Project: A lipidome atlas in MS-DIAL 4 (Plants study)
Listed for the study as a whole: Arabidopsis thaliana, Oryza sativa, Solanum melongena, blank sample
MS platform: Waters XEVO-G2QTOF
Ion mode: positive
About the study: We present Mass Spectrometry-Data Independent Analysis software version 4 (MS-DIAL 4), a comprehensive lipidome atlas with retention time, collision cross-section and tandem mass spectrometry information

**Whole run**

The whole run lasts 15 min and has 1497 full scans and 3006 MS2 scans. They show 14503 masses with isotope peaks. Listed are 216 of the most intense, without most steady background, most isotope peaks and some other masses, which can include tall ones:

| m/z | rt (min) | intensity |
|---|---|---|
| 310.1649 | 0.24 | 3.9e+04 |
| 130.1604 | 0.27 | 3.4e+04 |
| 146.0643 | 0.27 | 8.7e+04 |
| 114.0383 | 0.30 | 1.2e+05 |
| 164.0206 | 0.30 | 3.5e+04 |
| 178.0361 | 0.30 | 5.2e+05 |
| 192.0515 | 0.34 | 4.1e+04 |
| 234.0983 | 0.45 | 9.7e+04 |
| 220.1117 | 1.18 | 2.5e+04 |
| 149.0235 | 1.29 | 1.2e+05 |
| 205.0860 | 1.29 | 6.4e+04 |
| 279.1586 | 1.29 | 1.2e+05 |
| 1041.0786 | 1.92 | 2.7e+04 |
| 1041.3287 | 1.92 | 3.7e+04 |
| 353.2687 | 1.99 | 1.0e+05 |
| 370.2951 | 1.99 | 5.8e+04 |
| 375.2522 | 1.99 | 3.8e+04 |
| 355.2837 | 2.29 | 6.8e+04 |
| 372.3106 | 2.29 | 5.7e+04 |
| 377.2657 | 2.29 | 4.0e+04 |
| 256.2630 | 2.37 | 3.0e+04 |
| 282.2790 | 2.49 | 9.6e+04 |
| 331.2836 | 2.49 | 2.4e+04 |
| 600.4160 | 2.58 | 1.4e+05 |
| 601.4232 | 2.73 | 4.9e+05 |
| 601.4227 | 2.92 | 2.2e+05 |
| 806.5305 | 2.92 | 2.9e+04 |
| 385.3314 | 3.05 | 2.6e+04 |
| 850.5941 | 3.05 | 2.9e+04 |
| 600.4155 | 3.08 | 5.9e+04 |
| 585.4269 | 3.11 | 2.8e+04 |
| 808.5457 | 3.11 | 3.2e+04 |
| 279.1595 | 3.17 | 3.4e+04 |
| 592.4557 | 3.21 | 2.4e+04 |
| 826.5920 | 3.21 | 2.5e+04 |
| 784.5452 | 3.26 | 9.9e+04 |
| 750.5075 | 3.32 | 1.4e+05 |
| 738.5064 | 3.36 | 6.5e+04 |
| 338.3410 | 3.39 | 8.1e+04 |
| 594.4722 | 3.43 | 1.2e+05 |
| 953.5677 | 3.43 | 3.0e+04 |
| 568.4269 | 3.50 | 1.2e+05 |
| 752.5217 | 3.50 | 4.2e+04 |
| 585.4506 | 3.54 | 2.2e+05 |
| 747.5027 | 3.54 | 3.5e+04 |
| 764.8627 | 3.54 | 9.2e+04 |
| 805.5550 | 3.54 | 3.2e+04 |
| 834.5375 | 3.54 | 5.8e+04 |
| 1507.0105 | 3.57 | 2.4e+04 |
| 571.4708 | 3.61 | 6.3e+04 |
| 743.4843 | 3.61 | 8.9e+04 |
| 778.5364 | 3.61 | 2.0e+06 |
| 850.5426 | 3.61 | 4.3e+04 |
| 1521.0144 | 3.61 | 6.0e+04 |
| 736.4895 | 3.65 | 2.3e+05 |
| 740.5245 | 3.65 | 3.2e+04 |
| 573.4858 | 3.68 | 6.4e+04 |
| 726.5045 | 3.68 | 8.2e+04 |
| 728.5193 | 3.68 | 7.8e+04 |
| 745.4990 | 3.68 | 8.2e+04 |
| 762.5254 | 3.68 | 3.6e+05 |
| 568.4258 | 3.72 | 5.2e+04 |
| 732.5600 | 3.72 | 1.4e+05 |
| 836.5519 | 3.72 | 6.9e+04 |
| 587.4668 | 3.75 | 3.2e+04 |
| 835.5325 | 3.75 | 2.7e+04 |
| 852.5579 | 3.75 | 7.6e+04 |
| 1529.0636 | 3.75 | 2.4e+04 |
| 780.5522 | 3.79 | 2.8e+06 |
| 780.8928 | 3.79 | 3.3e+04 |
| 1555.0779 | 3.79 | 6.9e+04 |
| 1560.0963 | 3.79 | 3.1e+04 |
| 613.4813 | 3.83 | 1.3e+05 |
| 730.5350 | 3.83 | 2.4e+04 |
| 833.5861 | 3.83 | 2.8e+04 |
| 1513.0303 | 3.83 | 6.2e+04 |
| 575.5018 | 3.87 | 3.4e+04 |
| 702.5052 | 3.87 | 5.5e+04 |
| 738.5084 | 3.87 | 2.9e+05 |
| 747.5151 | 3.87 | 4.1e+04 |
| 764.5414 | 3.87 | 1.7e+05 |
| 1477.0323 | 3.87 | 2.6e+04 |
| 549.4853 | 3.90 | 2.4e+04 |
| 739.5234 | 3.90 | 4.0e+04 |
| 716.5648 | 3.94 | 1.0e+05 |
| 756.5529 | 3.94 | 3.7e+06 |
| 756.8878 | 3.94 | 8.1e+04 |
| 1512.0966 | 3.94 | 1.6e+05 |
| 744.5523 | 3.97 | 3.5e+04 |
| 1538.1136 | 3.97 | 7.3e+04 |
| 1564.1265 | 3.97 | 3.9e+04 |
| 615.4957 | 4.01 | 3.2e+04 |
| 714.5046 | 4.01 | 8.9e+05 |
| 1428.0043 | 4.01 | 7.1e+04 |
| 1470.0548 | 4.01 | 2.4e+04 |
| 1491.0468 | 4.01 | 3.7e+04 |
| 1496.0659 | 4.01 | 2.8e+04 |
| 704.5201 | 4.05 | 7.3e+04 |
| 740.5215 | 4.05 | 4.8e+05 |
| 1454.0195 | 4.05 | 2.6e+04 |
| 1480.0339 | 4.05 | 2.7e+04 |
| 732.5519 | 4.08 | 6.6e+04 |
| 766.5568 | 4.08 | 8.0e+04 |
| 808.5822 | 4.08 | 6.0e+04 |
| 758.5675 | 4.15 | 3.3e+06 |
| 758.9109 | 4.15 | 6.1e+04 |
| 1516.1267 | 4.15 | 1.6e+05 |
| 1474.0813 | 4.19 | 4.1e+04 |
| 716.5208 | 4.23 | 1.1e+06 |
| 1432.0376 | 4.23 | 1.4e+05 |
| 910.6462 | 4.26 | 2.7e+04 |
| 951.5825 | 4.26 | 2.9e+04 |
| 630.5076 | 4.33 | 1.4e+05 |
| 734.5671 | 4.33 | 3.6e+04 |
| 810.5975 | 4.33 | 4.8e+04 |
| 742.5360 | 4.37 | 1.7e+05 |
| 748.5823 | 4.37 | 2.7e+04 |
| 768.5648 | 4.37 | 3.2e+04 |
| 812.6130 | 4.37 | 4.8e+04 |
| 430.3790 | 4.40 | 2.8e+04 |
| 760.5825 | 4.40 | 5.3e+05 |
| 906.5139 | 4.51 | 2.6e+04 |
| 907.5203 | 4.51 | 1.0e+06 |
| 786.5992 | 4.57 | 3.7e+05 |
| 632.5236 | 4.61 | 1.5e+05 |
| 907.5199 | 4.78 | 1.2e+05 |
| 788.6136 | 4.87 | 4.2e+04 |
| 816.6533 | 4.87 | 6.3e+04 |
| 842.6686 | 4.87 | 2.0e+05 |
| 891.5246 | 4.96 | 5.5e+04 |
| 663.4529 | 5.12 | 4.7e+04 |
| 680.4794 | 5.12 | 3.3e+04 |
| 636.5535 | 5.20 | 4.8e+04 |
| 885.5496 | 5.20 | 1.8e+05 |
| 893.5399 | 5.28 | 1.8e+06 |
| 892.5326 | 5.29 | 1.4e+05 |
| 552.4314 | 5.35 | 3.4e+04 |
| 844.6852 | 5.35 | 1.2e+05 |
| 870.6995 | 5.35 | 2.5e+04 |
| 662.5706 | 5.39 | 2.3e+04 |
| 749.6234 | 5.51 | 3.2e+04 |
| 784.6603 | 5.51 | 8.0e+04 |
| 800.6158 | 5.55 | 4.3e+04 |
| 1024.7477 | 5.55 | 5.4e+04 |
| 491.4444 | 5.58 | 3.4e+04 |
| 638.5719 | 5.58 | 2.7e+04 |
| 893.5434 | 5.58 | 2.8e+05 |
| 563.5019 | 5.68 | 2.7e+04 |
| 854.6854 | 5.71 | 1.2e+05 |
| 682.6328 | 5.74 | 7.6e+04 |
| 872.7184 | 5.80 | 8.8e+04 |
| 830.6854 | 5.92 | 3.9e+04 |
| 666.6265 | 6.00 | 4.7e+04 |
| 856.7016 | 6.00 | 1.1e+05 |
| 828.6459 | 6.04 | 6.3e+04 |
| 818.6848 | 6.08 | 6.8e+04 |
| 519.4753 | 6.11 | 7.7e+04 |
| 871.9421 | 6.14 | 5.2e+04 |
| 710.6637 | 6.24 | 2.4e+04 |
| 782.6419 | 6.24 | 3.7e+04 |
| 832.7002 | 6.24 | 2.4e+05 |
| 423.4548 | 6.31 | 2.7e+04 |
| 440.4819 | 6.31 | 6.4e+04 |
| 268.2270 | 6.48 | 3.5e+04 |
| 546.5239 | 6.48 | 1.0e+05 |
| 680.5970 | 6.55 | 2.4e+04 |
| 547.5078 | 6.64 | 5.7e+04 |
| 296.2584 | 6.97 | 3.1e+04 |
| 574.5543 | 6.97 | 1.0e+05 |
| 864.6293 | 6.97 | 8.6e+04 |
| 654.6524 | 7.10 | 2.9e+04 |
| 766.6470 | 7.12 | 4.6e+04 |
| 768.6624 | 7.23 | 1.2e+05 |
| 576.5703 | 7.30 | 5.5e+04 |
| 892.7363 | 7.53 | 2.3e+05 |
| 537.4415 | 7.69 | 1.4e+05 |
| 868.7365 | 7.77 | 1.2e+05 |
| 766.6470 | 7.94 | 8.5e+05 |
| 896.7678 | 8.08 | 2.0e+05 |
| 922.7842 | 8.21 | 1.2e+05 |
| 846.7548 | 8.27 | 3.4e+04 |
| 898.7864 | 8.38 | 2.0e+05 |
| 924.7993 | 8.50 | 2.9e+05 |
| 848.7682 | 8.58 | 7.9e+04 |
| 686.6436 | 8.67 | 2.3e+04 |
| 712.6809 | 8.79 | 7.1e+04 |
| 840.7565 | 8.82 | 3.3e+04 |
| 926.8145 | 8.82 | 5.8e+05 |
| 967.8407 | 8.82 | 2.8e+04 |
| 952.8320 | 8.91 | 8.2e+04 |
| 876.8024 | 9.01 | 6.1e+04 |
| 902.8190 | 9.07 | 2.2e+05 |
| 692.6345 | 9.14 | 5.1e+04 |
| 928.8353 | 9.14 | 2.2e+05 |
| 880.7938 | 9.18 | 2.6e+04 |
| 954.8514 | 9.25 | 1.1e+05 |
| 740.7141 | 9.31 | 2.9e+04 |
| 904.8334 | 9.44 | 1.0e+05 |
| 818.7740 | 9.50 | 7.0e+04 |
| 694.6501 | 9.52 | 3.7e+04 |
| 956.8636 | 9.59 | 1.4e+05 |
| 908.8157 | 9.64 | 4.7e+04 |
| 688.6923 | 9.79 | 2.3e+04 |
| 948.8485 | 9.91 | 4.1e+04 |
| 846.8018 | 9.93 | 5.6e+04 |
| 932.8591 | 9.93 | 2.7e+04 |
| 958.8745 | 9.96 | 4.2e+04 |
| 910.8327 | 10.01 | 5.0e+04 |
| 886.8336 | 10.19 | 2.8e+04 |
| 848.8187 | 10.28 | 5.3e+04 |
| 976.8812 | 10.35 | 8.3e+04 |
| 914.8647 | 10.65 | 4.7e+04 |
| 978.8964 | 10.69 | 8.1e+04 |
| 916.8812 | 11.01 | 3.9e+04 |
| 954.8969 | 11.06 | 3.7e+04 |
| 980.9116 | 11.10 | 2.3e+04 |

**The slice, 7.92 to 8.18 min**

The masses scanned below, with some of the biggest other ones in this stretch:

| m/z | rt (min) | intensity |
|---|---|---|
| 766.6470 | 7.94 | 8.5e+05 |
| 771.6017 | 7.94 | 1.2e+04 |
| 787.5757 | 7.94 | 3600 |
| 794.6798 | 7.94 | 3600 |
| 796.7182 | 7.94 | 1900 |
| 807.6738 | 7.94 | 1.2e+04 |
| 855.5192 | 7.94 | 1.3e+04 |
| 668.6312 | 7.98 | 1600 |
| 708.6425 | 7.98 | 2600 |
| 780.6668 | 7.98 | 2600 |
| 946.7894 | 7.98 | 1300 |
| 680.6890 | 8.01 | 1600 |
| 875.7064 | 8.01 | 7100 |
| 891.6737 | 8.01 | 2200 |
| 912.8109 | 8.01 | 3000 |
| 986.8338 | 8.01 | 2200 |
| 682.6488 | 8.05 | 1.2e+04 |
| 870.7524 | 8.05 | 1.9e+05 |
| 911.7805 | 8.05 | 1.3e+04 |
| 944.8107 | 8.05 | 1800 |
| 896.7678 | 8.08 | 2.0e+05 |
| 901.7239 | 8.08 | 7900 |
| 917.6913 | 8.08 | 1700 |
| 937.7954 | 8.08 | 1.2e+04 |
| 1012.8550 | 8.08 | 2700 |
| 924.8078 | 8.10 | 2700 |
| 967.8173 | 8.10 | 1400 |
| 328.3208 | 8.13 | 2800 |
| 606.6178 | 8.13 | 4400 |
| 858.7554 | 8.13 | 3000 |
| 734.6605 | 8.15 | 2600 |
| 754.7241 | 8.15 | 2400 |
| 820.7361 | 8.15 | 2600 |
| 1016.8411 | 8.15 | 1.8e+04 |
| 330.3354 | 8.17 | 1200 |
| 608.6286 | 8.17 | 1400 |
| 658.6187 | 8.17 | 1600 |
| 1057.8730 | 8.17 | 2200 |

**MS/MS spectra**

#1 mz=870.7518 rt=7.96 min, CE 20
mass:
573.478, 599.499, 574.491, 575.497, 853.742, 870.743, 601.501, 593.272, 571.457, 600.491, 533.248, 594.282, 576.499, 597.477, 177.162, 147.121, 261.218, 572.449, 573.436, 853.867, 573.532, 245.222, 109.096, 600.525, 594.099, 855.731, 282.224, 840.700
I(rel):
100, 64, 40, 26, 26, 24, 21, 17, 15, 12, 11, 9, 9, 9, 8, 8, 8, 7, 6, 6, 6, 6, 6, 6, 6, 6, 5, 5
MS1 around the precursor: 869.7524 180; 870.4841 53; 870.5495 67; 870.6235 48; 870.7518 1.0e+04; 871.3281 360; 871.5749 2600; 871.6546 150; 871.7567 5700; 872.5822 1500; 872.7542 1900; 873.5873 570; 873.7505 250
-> Ion formula C55H100NO6+; adduct and structure open.
Assigned peaks: 282.224 C20H28N+ | 599.499 C39H67O4+ | 840.700 C53H94NO6+ (C2H6 lost)

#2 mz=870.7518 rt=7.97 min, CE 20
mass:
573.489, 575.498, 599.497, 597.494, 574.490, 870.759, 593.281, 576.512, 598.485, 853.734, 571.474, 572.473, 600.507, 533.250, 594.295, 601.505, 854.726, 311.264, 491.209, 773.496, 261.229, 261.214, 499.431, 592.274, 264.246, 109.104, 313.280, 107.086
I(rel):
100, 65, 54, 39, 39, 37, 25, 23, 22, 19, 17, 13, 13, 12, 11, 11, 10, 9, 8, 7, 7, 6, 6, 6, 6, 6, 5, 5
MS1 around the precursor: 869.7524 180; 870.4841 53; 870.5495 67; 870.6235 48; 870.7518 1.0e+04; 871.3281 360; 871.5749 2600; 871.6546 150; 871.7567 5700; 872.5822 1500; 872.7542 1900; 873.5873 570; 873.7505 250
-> Ion formula C55H100NO6+; adduct and structure open.
Assigned peaks: 107.086 C8H11+ | 499.431 C30H59O5+ | 571.474 C37H63O4+ | 573.489 C37H65O4+ | 575.498 C37H67O4+ | 598.485 C38H64NO4+ | 853.734 C55H97O6+ (NH3 lost) | 854.726 C54H96NO6+ (CH4 lost) | 870.759 C55H100NO6+ (precursor)

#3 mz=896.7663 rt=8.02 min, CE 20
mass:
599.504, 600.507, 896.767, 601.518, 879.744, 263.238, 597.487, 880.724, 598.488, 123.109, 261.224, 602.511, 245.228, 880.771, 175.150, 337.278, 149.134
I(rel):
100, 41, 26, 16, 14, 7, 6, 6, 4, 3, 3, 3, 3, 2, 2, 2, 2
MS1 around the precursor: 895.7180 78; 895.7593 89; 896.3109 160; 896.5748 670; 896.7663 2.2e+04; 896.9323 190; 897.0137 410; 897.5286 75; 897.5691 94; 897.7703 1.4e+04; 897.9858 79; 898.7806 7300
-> Lipid: TG 54:6 (C57H98O6, [M+NH4]+). Sum composition; the individual chains are not resolved.
Assigned peaks: 263.238 C18H31O+ | 597.487 C39H65O4+ | 599.504 C39H67O4+ | 601.518 C39H69O4+ | 879.744 C57H99O6+ (NH3 lost) | 896.767 C57H102NO6+ (precursor)

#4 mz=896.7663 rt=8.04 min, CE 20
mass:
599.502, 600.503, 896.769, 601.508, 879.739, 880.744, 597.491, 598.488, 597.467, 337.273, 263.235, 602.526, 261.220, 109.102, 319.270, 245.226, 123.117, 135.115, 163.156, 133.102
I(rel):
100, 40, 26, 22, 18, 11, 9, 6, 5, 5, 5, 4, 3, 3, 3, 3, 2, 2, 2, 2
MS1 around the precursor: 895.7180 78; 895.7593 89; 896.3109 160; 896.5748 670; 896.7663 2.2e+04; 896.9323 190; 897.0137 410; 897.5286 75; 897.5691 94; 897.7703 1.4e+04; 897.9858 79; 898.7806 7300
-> Ion formula C57H102NO6+; adduct and structure open.
Assigned peaks: 263.235 C18H31O+ | 337.273 C21H37O3+ | 597.491 C39H65O4+ | 599.502 C39H67O4+ | 879.739 C57H99O6+ (NH3 lost) | 880.744 C56H98NO6+ (CH4 lost) | 896.769 C57H102NO6+ (precursor)

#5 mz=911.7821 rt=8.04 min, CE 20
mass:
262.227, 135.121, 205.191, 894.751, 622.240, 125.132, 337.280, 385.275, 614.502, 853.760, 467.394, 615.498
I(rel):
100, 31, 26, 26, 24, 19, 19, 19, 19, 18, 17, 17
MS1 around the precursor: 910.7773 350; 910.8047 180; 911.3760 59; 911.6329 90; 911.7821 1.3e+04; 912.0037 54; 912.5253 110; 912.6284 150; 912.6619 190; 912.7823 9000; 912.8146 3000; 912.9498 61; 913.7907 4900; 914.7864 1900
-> Ion formula C57H103N2O6+; adduct and structure open. This ion alone may not settle the call.
Assigned peaks: 125.132 C9H17+ | 205.191 C10H25N2O2+ | 385.275 C25H37O3+ | 615.498 C39H67O5+ | 853.760 C56H101O5+ (CH2N2O lost) | 894.751 C57H100NO6+ (NH3 lost)

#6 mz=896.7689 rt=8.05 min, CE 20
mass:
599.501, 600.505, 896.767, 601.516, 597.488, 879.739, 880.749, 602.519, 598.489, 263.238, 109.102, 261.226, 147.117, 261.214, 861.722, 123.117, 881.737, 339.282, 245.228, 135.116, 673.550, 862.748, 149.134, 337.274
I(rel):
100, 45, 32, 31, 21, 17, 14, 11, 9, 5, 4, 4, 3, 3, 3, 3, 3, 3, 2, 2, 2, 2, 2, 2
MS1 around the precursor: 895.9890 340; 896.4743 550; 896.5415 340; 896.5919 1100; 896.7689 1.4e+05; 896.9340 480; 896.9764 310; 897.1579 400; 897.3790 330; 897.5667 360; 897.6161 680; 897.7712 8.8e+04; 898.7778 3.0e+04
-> Level 3: TG 54:6 | C57H98O6 | [M+NH4]+. Sum composition; the individual chains are not resolved.
Assigned peaks: 263.238 C18H31O+ | 597.488 C39H65O4+ | 599.501 C39H67O4+ | 601.516 C39H69O4+ | 879.739 C57H99O6+ (NH3 lost) | 896.767 C57H102NO6+ (precursor)

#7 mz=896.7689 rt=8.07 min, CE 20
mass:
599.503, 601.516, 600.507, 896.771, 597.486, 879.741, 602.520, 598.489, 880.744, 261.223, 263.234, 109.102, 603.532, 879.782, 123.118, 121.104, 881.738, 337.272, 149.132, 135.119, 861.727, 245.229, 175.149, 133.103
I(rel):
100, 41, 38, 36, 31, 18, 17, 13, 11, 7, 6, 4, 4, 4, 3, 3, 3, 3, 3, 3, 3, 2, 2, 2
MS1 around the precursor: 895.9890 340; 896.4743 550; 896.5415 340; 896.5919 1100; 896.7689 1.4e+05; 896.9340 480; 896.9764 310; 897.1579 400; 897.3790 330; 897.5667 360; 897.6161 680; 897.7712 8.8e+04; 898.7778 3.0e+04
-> Lipid: TG 54:6 (C57H98O6, [M+NH4]+). Only the total of carbons and double bonds is known.
Assigned peaks: 261.223 C18H29O+ | 597.486 C39H65O4+ | 599.503 C39H67O4+ | 601.516 C39H69O4+ | 879.741 C57H99O6+ (NH3 lost) | 880.744 C56H98NO6+ (CH4 lost) | 896.771 C57H102NO6+ (precursor)

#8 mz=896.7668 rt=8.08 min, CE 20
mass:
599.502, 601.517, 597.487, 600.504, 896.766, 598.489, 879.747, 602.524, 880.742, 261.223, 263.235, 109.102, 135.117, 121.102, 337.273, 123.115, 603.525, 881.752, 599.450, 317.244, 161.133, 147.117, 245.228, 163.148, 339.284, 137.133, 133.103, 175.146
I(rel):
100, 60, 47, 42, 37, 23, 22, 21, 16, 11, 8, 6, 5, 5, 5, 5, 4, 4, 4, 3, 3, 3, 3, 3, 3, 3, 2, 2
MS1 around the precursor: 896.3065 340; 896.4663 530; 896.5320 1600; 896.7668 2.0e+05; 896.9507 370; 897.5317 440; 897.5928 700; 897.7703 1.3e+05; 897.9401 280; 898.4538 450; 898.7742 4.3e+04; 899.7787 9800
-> Lipid: TG 54:6 (C57H98O6, [M+NH4]+). Only the total of carbons and double bonds is known.
Assigned peaks: 109.102 C8H13+ | 261.223 C18H29O+ | 263.235 C18H31O+ | 337.273 C21H37O3+ | 597.487 C39H65O4+ | 599.502 C39H67O4+ | 601.517 C39H69O4+ | 879.747 C57H99O6+ (NH3 lost) | 880.742 C56H98NO6+ (CH4 lost) | 896.766 C57H102NO6+ (precursor)

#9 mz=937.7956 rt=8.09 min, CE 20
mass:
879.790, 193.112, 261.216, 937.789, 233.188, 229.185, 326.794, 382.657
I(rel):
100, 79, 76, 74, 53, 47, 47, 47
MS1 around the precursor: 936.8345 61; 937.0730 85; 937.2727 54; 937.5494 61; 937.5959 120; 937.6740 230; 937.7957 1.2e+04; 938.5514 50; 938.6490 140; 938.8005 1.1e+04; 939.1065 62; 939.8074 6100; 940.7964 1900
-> Ion formula C59H105N2O6+; adduct and structure open. This ion alone may not settle the call.
Assigned peaks: 233.188 C16H25O+ | 261.216 C13H29N2O3+ | 879.790 C57H103N2O4+ (C2H2O2 lost) | 937.789 C59H105N2O6+ (precursor)

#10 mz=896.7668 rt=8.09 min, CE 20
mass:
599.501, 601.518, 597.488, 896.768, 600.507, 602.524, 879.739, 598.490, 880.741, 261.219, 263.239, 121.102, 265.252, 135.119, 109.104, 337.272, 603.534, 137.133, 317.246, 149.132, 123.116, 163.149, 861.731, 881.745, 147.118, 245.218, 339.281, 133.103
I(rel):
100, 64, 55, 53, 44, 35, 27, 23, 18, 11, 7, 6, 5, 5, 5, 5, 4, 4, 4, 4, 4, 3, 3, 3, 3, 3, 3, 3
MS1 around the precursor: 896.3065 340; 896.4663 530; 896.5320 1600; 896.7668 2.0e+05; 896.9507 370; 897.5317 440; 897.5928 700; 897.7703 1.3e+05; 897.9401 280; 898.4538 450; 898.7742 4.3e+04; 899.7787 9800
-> [M+NH4]+ of TG 54:6, C57H98O6 (rule-based lipid annotation).
Assigned peaks: 137.133 C10H17+ | 261.219 C18H29O+ | 265.252 C18H33O+ | 317.246 C21H33O2+ | 337.272 C21H37O3+ | 597.488 C39H65O4+ | 599.501 C39H67O4+ | 601.518 C39H69O4+ | 603.534 C39H71O4+ | 879.739 C57H99O6+ (NH3 lost) | 880.741 C56H98NO6+ (CH4 lost) | 896.768 C57H102NO6+ (precursor)

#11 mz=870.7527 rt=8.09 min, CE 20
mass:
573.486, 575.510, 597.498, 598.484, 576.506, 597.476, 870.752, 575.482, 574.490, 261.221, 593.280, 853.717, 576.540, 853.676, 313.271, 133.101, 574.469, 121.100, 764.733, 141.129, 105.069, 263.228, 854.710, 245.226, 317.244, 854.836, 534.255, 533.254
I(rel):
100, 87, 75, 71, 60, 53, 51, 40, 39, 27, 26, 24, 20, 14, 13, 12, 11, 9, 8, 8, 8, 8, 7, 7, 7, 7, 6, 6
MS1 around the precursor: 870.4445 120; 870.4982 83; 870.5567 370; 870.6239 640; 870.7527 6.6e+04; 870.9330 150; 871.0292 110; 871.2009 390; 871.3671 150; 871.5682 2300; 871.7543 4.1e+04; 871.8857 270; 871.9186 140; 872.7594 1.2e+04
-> Ion formula C55H100NO6+; adduct and structure open.
Assigned peaks: 105.069 C8H9+ | 133.101 C10H13+ | 245.226 C18H29+ | 261.221 C18H29O+ | 313.271 C19H37O3+ | 573.486 C37H65O4+ | 598.484 C38H64NO4+ | 764.733 C52H94NO2+ (C3H6O4 lost) | 870.752 C55H100NO6+ (precursor)

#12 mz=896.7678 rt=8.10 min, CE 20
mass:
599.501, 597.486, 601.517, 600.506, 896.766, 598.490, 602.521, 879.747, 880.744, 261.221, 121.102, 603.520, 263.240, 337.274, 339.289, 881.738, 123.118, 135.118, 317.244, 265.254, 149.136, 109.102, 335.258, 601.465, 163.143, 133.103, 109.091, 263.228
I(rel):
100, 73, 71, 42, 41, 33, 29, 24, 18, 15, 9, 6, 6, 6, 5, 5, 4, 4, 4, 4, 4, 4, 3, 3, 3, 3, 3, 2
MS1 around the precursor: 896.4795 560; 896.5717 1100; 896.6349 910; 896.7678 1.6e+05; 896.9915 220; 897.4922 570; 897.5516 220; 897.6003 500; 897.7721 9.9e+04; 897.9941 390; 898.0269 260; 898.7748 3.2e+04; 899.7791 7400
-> [M+NH4]+ of TG 54:6, C57H98O6 (rule-based lipid annotation). Only the total of carbons and double bonds is known.
Assigned peaks: 123.118 C9H15+ | 261.221 C18H29O+ | 265.254 C18H33O+ | 337.274 C21H37O3+ | 339.289 C21H39O3+ | 597.486 C39H65O4+ | 599.501 C39H67O4+ | 601.517 C39H69O4+ | 879.747 C57H99O6+ (NH3 lost) | 880.744 C56H98NO6+ (CH4 lost) | 896.766 C57H102NO6+ (precursor)

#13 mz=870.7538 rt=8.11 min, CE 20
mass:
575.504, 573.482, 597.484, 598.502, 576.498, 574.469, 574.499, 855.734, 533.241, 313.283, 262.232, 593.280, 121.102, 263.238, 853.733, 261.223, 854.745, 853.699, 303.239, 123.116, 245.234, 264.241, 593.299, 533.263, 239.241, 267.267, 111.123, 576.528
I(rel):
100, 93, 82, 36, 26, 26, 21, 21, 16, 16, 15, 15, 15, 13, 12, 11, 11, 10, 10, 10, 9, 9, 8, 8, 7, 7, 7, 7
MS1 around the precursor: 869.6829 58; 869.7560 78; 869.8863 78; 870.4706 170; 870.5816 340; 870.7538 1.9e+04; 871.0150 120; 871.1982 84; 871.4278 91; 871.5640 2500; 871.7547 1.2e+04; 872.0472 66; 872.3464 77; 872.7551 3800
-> Ion formula C55H100NO6+; adduct and structure open.
Assigned peaks: 123.116 C9H15+ | 261.223 C18H29O+ | 263.238 C18H31O+ | 267.267 C18H35O+ | 575.504 C37H67O4+ | 576.498 C36H66NO4+ | 597.484 C39H65O4+ | 598.502 C35H68NO6+ | 853.733 C55H97O6+ (NH3 lost)

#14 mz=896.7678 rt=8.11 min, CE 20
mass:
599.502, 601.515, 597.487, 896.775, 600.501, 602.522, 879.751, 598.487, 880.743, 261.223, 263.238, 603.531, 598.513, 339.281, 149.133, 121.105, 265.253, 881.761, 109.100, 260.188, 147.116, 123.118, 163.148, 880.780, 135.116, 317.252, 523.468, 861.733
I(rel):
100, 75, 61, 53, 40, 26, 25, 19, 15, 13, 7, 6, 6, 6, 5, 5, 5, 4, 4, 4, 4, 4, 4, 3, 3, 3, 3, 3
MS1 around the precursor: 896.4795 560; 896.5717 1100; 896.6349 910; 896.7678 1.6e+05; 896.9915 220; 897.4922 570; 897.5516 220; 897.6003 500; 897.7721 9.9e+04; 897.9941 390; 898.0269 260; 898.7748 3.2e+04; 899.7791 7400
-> Ion formula C57H102NO6+; adduct and structure open. Class: Glycerolipids.
Assigned peaks: 147.116 C11H15+ | 149.133 C11H17+ | 261.223 C18H29O+ | 263.238 C18H31O+ | 265.253 C18H33O+ | 597.487 C39H65O4+ | 599.502 C39H67O4+ | 600.501 C38H66NO4+ | 601.515 C39H69O4+ | 603.531 C39H71O4+ | 880.743 C56H98NO6+ (CH4 lost) | 896.775 C57H102NO6+ (precursor)

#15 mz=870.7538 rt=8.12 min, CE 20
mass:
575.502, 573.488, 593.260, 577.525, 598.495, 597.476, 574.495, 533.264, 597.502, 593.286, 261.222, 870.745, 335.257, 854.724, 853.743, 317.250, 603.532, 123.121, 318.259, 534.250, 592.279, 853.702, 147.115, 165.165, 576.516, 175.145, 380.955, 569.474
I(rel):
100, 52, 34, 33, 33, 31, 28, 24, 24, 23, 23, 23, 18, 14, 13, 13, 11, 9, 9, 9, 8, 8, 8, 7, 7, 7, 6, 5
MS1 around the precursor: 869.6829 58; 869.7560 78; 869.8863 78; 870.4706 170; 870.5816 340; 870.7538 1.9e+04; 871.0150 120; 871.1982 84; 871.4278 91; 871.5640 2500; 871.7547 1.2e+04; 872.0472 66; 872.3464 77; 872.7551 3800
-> Ion formula C55H100NO6+; adduct and structure open. Class: Glycerolipids.
Assigned peaks: 147.115 C11H15+ | 165.165 C12H21+ | 261.222 C18H29O+ | 335.257 C21H35O3+ | 569.474 C34H65O6+ | 573.488 C37H65O4+ | 575.502 C37H67O4+ | 576.516 C33H70NO6+ | 603.532 C39H71O4+ | 854.724 C54H96NO6+ (CH4 lost) | 870.745 C55H100NO6+ (precursor)

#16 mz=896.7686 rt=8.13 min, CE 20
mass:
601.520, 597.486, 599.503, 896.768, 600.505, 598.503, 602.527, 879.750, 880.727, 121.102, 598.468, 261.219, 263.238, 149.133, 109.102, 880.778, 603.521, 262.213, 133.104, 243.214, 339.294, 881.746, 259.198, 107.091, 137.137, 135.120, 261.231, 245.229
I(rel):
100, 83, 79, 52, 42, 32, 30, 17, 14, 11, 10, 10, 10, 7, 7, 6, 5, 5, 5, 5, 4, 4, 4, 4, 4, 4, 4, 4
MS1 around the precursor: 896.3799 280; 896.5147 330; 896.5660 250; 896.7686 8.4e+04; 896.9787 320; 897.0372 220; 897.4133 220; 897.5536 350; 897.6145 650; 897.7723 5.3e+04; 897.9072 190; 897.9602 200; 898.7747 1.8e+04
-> Ion formula C57H102NO6+; adduct and structure open.
Assigned peaks: 109.102 C8H13+ | 149.133 C11H17+ | 261.219 C18H29O+ | 263.238 C18H31O+ | 597.486 C39H65O4+ | 598.503 C35H68NO6+ | 599.503 C39H67O4+ | 601.520 C39H69O4+ | 896.768 C57H102NO6+ (precursor)

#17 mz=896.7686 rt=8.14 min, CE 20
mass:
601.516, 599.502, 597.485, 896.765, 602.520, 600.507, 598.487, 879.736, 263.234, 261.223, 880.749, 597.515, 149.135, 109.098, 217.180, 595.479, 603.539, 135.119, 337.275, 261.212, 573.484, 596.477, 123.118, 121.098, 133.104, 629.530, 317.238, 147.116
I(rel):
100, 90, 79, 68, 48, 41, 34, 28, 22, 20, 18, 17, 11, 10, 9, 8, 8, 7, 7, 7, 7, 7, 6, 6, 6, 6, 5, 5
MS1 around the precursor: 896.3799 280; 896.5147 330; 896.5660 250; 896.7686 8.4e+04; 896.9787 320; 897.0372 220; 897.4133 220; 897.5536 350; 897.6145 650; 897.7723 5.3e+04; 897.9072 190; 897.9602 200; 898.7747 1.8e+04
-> Ion formula C57H102NO6+; adduct and structure open.
Assigned peaks: 123.118 C9H15+ | 147.116 C11H15+ | 217.180 C12H25O3+ | 261.223 C18H29O+ | 337.275 C21H37O3+ | 573.484 C37H65O4+ | 597.485 C39H65O4+ | 599.502 C39H67O4+ | 601.516 C39H69O4+ | 879.736 C57H99O6+ (NH3 lost) | 896.765 C57H102NO6+ (precursor)

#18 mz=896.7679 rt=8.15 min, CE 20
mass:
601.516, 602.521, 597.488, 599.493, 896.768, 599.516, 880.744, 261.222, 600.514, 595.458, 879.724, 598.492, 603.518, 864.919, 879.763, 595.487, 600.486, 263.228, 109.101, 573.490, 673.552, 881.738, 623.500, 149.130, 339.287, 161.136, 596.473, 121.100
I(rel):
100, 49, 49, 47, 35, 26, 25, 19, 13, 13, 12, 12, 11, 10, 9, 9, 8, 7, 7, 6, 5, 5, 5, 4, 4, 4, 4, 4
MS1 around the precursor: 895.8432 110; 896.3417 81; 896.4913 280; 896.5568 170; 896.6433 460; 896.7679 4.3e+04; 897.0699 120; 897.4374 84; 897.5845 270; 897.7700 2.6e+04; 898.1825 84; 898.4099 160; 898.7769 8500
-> Ion formula C57H102NO6+; adduct and structure open. Class: Glycerolipids.
Assigned peaks: 109.101 C8H13+ | 261.222 C18H29O+ | 339.287 C21H39O3+ | 573.490 C37H65O4+ | 597.488 C39H65O4+ | 601.516 C39H69O4+ | 623.500 C41H67O4+ | 880.744 C56H98NO6+ (CH4 lost) | 896.768 C57H102NO6+ (precursor)

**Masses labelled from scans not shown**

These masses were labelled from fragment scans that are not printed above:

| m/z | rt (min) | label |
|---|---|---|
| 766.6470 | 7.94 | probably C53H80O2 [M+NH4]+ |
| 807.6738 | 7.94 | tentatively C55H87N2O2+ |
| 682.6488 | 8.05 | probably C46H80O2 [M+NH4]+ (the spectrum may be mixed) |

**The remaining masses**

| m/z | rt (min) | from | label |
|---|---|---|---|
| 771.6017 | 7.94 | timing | probably [M+Na]+ of the molecule that gives 766.6470 (C53H80O2) |
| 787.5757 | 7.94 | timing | probably [M+K]+ of the molecule that gives 766.6470 (C53H80O2) |
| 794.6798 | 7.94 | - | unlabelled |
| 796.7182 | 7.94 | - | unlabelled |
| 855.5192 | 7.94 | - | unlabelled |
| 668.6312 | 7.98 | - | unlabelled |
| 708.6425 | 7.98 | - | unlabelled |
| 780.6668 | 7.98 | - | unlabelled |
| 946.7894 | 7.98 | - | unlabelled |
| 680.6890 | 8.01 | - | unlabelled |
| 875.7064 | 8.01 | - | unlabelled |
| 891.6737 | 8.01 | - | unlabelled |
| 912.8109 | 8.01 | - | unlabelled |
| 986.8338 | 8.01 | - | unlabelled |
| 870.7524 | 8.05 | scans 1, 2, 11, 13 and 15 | C55H100NO6+ |
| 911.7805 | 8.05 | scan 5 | probably C57H103N2O6+ |
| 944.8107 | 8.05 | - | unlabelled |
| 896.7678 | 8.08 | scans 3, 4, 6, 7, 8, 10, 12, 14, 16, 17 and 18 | TG 54:6, C57H98O6 [M+NH4]+ |
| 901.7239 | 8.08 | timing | probably [M+Na]+ of the molecule that gives 896.7678 (TG 54:6) |
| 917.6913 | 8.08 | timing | probably [M+K]+ of the molecule that gives 896.7678 (TG 54:6) |
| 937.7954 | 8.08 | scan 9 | probably C59H105N2O6+ |
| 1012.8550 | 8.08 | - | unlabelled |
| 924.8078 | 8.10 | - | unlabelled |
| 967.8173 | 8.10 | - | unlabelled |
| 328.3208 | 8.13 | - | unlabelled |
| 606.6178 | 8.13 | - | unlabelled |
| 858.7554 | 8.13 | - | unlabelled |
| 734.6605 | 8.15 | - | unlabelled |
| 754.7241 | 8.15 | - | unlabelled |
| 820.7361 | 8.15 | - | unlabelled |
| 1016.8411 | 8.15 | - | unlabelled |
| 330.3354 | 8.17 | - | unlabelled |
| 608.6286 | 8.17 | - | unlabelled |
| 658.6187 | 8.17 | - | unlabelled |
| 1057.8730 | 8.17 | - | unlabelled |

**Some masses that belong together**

- At 7.94 min, 3 masses probably come from one molecule, C53H80O2: 766.6470 [M+NH4]+, 771.6017 [M+Na]+ and 787.5757 [M+K]+.
- At 8.08 min, 3 masses probably come from one molecule, TG 54:6 (C57H98O6): 896.7678 [M+NH4]+, 901.7239 [M+Na]+ and 917.6913 [M+K]+.